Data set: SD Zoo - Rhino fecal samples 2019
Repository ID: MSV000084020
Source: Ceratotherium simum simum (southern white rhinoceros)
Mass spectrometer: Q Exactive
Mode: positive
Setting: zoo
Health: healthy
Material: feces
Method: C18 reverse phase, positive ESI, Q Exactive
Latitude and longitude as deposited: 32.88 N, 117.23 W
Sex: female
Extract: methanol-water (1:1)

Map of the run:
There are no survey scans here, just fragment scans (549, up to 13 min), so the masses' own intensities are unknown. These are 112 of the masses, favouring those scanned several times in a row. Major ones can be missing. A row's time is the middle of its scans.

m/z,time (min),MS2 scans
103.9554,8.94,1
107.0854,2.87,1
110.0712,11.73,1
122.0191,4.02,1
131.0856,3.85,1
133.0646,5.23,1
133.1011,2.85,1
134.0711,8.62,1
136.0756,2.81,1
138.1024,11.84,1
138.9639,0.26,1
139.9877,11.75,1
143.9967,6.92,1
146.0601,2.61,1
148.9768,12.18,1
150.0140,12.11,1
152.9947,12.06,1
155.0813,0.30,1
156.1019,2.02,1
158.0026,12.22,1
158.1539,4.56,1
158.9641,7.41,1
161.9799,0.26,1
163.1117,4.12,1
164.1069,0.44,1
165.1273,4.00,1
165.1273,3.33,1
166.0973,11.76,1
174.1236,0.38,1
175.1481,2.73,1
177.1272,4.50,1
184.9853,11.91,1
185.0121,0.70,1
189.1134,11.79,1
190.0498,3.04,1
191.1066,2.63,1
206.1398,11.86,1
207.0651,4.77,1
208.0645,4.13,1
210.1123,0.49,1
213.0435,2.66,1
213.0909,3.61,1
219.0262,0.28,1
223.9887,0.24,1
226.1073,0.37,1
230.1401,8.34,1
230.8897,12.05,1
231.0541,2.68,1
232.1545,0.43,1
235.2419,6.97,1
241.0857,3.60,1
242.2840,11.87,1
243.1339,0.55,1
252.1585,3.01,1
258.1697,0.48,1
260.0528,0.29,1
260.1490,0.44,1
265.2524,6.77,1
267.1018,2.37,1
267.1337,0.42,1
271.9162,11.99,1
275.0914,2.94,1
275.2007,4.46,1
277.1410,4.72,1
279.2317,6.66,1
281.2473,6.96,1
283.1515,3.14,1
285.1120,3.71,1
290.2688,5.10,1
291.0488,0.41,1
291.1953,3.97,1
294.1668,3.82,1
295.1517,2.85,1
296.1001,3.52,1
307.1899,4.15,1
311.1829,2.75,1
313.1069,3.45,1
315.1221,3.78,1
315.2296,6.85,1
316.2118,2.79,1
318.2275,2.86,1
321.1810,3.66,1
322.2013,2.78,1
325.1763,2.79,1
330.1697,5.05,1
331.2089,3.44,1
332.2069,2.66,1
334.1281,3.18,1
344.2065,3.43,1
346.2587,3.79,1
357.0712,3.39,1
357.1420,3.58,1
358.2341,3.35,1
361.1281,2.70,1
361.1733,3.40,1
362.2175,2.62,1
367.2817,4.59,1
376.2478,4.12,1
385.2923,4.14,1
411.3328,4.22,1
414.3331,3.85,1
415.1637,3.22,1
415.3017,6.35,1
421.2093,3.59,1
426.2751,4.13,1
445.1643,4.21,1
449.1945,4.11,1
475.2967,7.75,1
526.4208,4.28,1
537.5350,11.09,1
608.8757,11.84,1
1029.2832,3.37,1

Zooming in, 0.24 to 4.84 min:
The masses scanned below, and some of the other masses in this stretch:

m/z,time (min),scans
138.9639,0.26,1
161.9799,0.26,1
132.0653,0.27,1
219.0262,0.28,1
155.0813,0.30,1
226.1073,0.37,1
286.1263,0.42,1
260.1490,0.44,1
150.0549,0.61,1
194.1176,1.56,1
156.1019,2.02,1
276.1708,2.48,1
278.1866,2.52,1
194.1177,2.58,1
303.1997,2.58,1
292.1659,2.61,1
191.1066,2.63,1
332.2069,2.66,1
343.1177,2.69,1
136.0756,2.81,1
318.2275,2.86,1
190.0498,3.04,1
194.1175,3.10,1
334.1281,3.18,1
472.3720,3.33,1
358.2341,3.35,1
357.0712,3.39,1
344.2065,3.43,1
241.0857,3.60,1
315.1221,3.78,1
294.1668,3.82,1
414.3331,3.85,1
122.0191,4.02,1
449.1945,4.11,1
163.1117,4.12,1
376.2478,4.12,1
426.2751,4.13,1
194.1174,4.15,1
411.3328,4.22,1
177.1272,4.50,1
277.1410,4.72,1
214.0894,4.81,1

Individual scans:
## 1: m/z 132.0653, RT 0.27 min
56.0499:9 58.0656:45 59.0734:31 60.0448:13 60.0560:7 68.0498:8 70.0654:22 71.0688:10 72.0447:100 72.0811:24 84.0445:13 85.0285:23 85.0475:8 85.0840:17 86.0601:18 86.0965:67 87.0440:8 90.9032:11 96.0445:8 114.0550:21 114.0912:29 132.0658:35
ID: Composition C5H10NO3+; not identified further.
Peak formulas, by exact mass: 56.0499 C3H6N+ (loss of C2H4O3); 58.0656 C3H8N+ (loss of C2H2O3); 60.0448 C2H6NO+ (loss of C3H4O2); 68.0498 C4H6N+ (loss of CH2O2 + H2O); 70.0654 C4H8N+ (loss of CH2O3); 72.0447 C3H6NO+ (loss of C2H4O2); 84.0445 C4H6NO+ (loss of CH4O2); 85.0285 C4H5O2+ (loss of CH5NO); 86.0601 C4H8NO+ (loss of CH2O2); 87.0440 C4H7O2+ (loss of CH3NO); 96.0445 C5H6NO+ (loss of 2 H2O); 114.0550 C5H8NO2+ (loss of H2O); 132.0658 C5H10NO3+ precursor

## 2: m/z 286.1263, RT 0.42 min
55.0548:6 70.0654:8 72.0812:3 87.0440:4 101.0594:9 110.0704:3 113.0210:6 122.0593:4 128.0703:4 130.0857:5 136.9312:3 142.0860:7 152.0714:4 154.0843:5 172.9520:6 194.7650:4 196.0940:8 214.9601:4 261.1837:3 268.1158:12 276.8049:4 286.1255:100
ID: Ion C11H21NNaO6+, likely [M+Na]+ of C11H21NO6; structure open. Likely class: Carboxylic acids and derivatives. This ion alone may not settle the call.
Peak formulas, by exact mass: 55.0548 C4H7+; 70.0654 C4H8N+; 72.0812 C4H10N+; 87.0440 C4H7O2+; 101.0594 C5H9O2+; 113.0210 C3H6NaO3+; 122.0593 C7H8NO+; 128.0703 C6H10NO2+; 130.0857 C6H12NO2+; 142.0860 C7H12NO2+; 152.0714 C8H10NO2+; 154.0843 C6H13NNaO2+; 196.0940 C8H15NNaO3+ (loss of C3H6O3); 268.1158 C11H19NNaO5+ (loss of H2O); 286.1255 C11H21NNaO6+ precursor

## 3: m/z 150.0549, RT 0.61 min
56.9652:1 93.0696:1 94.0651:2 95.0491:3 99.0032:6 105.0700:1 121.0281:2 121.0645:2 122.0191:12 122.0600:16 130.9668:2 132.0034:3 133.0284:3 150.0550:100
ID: Composition C8H8NO2+; not identified further.
Peak formulas, by exact mass: 94.0651 C6H8N+ (loss of C2O2); 95.0491 C6H7O+ (loss of C2HNO); 121.0281 C7H5O2+ (loss of CH3N); 122.0600 C7H8NO+ (loss of CO); 133.0284 C8H5O2+ (loss of NH3); 150.0550 C8H8NO2+ precursor

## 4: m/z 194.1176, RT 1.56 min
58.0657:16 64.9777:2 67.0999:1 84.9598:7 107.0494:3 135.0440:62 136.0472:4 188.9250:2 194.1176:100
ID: Composition C11H16NO2+; not identified further.
Peak formulas, by exact mass: 58.0657 C3H8N+; 107.0494 C7H7O+ (loss of C4H9NO); 135.0440 C8H7O2+ (loss of C3H9N); 194.1176 C11H16NO2+ precursor
Ranked candidates for C11H16NO2 [M]+: 0.32 (4-carboxyphenyl)methyl-trimethylazanium, C[N+](C)(C)Cc1ccc(C(=O)O)cc1; 0.05 (3-carboxyphenyl)methyl-trimethylazanium, C[N+](C)(C)Cc1cccc(C(=O)O)c1; 0.63 none of these

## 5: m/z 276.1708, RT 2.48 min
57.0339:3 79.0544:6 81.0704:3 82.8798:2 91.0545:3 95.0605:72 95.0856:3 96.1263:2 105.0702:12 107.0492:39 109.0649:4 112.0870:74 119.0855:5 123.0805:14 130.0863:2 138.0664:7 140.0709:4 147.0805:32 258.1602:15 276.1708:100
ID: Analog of FA 9:2;O amide of histamine; mass difference +12.0000, +C. So [M+H]+ of C15H21N3O2. The scaffold is a hypothesis.
Peak formulas, by exact mass: 57.0339 C3H5O+; 79.0544 C6H7+; 91.0545 C7H7+; 95.0605 C5H7N2+; 105.0702 C8H9+; 107.0492 C7H7O+; 109.0649 C7H9O+; 112.0870 C5H10N3+; 119.0855 C9H11+; 138.0664 C6H8N3O+; 147.0805 C10H11O+; 258.1602 C15H20N3O+ (loss of H2O); 276.1708 C15H22N3O2+ precursor

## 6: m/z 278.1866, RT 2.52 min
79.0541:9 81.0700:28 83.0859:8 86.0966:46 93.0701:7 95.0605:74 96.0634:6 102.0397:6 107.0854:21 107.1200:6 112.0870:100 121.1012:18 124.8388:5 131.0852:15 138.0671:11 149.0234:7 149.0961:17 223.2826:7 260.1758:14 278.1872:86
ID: Ion C15H24N3O2+, likely [M+H]+ of C15H23N3O2; structure open.
Peak formulas, by exact mass: 79.0541 C6H7+; 81.0700 C6H9+; 83.0859 C6H11+; 86.0966 C5H12N+; 93.0701 C7H9+; 95.0605 C5H7N2+; 107.0854 C8H11+; 112.0870 C5H10N3+; 121.1012 C9H13+; 131.0852 C10H11+; 138.0671 C6H8N3O+; 149.0961 C10H13O+; 260.1758 C15H22N3O+ (loss of H2O); 278.1872 C15H24N3O2+ precursor

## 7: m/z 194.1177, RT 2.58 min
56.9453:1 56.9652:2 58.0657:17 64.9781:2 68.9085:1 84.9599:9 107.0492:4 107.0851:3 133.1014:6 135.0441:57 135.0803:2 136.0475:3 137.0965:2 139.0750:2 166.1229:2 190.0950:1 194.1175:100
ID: Composition C11H16NO2+; not identified further.
Peak formulas, by exact mass: 58.0657 C3H8N+; 107.0492 C7H7O+ (loss of C4H9NO); 107.0851 C8H11+ (loss of C3H5NO2); 133.1014 C10H13+ (loss of CH3NO2); 135.0441 C8H7O2+ (loss of C3H9N); 194.1175 C11H16NO2+ precursor
Ranked candidates for C11H16NO2 [M]+: 0.31 (4-carboxyphenyl)methyl-trimethylazanium, C[N+](C)(C)Cc1ccc(C(=O)O)cc1; 0.05 (3-carboxyphenyl)methyl-trimethylazanium, C[N+](C)(C)Cc1cccc(C(=O)O)c1; 0.64 none of these

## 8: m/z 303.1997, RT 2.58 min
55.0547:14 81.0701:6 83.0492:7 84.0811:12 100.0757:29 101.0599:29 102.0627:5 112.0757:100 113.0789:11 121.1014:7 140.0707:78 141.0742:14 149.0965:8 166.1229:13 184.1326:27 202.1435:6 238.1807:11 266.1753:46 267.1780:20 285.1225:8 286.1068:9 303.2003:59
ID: Ion C15H28NO5+, likely [M+H]+ of C15H27NO5; structure open. What was isolated is the M+1 isotope of that ion.

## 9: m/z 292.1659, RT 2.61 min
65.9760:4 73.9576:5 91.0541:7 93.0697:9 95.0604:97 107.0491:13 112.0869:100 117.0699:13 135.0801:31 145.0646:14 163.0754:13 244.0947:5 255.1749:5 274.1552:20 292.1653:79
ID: Tentative composition C15H22N3O3+.
Peak formulas, by exact mass: 91.0541 C7H7+; 93.0697 C7H9+; 95.0604 C5H7N2+; 107.0491 C7H7O+; 112.0869 C5H10N3+; 117.0699 C9H9+; 135.0801 C9H11O+; 145.0646 C10H9O+; 163.0754 C10H11O2+; 274.1552 C15H20N3O2+ (loss of H2O); 292.1653 C15H22N3O3+ precursor

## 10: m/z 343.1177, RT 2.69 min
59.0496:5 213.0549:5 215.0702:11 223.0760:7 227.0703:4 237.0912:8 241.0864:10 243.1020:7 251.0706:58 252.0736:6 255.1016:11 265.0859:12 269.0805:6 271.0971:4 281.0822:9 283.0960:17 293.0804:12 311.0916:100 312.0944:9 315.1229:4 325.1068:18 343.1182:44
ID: Composition C19H19O6+; not identified further.
Peak formulas, by exact mass: 59.0496 C3H7O+; 213.0549 C13H9O3+; 215.0702 C13H11O3+; 223.0760 C15H11O2+; 237.0912 C16H13O2+; 241.0864 C15H13O3+; 243.1020 C15H15O3+; 251.0706 C16H11O3+ (loss of C3H8O3); 255.1016 C16H15O3+ (loss of C3H4O3); 265.0859 C17H13O3+ (loss of C2H6O3); 269.0805 C16H13O4+ (loss of C3H6O2); 271.0971 C16H15O4+ (loss of C3H4O2); 283.0960 C17H15O4+ (loss of C2H4O2); 293.0804 C18H13O4+; 311.0916 C18H15O5+ (loss of CH4O); 325.1068 C19H17O5+ (loss of H2O); 343.1182 C19H19O6+ precursor

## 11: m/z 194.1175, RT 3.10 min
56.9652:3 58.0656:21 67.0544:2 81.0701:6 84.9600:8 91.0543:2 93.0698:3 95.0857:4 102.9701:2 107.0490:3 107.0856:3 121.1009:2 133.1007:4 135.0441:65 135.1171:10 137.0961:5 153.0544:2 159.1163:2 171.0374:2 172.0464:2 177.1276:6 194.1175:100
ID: Composition C11H16NO2+; not identified further.
Peak formulas, by exact mass: 58.0656 C3H8N+; 81.0701 C6H9+; 93.0698 C7H9+; 95.0857 C7H11+ (loss of C4H5NO2); 107.0490 C7H7O+ (loss of C4H9NO); 107.0856 C8H11+ (loss of C3H5NO2); 133.1007 C10H13+ (loss of CH3NO2); 135.0441 C8H7O2+ (loss of C3H9N); 135.1171 C10H15+ (loss of CHNO2); 137.0961 C9H13O+ (loss of C2H3NO); 194.1175 C11H16NO2+ precursor

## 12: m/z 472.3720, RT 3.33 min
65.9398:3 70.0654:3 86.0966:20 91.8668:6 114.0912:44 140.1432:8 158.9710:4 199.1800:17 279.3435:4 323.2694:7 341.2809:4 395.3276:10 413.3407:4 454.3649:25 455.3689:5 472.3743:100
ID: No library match. Formula: undetermined. Small ions: 140.1432 C9H18N+, 114.0912 C6H12NO+, 86.0966 C5H12N+, 70.0654 C4H8N+.

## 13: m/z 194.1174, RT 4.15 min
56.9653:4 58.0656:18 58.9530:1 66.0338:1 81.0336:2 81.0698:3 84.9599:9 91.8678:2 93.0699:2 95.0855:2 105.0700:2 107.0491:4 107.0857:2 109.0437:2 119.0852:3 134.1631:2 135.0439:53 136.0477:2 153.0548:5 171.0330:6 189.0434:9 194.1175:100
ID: Composition C11H16NO2+; not identified further.
Peak formulas, by exact mass: 58.0656 C3H8N+; 81.0698 C6H9+; 93.0699 C7H9+; 107.0491 C7H7O+ (loss of C4H9NO); 119.0852 C9H11+ (loss of C2H5NO2); 135.0439 C8H7O2+ (loss of C3H9N); 194.1175 C11H16NO2+ precursor
Ranked candidates for C11H16NO2 [M]+: 0.30 (4-carboxyphenyl)methyl-trimethylazanium, C[N+](C)(C)Cc1ccc(C(=O)O)cc1; 0.05 (3-carboxyphenyl)methyl-trimethylazanium, C[N+](C)(C)Cc1cccc(C(=O)O)c1; 0.65 none of these

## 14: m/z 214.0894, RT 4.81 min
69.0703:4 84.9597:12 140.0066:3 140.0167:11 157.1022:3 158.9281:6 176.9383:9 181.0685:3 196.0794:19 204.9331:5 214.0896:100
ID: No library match. Formula: undetermined. Mass differences fit H2O to 196.0794. Small ions: 69.0703 C5H9+.

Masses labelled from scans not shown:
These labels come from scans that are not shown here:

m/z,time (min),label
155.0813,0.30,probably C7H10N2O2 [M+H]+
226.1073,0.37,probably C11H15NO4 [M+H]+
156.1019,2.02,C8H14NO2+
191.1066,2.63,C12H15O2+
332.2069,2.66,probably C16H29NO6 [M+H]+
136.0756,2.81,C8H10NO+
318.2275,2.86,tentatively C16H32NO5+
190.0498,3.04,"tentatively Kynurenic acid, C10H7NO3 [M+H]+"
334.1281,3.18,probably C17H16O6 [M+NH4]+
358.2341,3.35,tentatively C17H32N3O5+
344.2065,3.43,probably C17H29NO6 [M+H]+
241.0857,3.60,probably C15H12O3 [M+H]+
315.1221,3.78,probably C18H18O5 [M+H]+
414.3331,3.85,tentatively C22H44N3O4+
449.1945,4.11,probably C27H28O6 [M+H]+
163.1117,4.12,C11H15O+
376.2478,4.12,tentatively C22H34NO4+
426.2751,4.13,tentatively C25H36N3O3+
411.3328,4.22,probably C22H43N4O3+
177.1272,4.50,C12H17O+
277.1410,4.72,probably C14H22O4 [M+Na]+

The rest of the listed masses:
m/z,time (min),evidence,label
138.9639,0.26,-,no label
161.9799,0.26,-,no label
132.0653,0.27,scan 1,C5H10NO3+
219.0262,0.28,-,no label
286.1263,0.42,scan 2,probably C11H21NO6 [M+Na]+
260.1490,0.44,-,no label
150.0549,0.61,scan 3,C8H8NO2+
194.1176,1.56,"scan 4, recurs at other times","C11H16NO2+ (perhaps background, or a peak's tail)"
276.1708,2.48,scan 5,probably C15H21N3O2 [M+H]+
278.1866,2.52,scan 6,probably C15H23N3O2 [M+H]+
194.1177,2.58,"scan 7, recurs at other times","C11H16NO2+ (perhaps background, or a peak's tail)"
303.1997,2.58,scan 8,perhaps an isotope peak of C15H28NO5+
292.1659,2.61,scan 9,tentatively C15H22N3O3+
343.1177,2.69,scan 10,C19H19O6+
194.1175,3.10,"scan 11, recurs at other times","C11H16NO2+ (perhaps background, or a peak's tail)"
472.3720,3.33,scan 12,no label
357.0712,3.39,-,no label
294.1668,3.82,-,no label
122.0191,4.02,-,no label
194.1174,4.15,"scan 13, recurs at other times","C11H16NO2+ (perhaps background, or a peak's tail)"
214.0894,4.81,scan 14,no label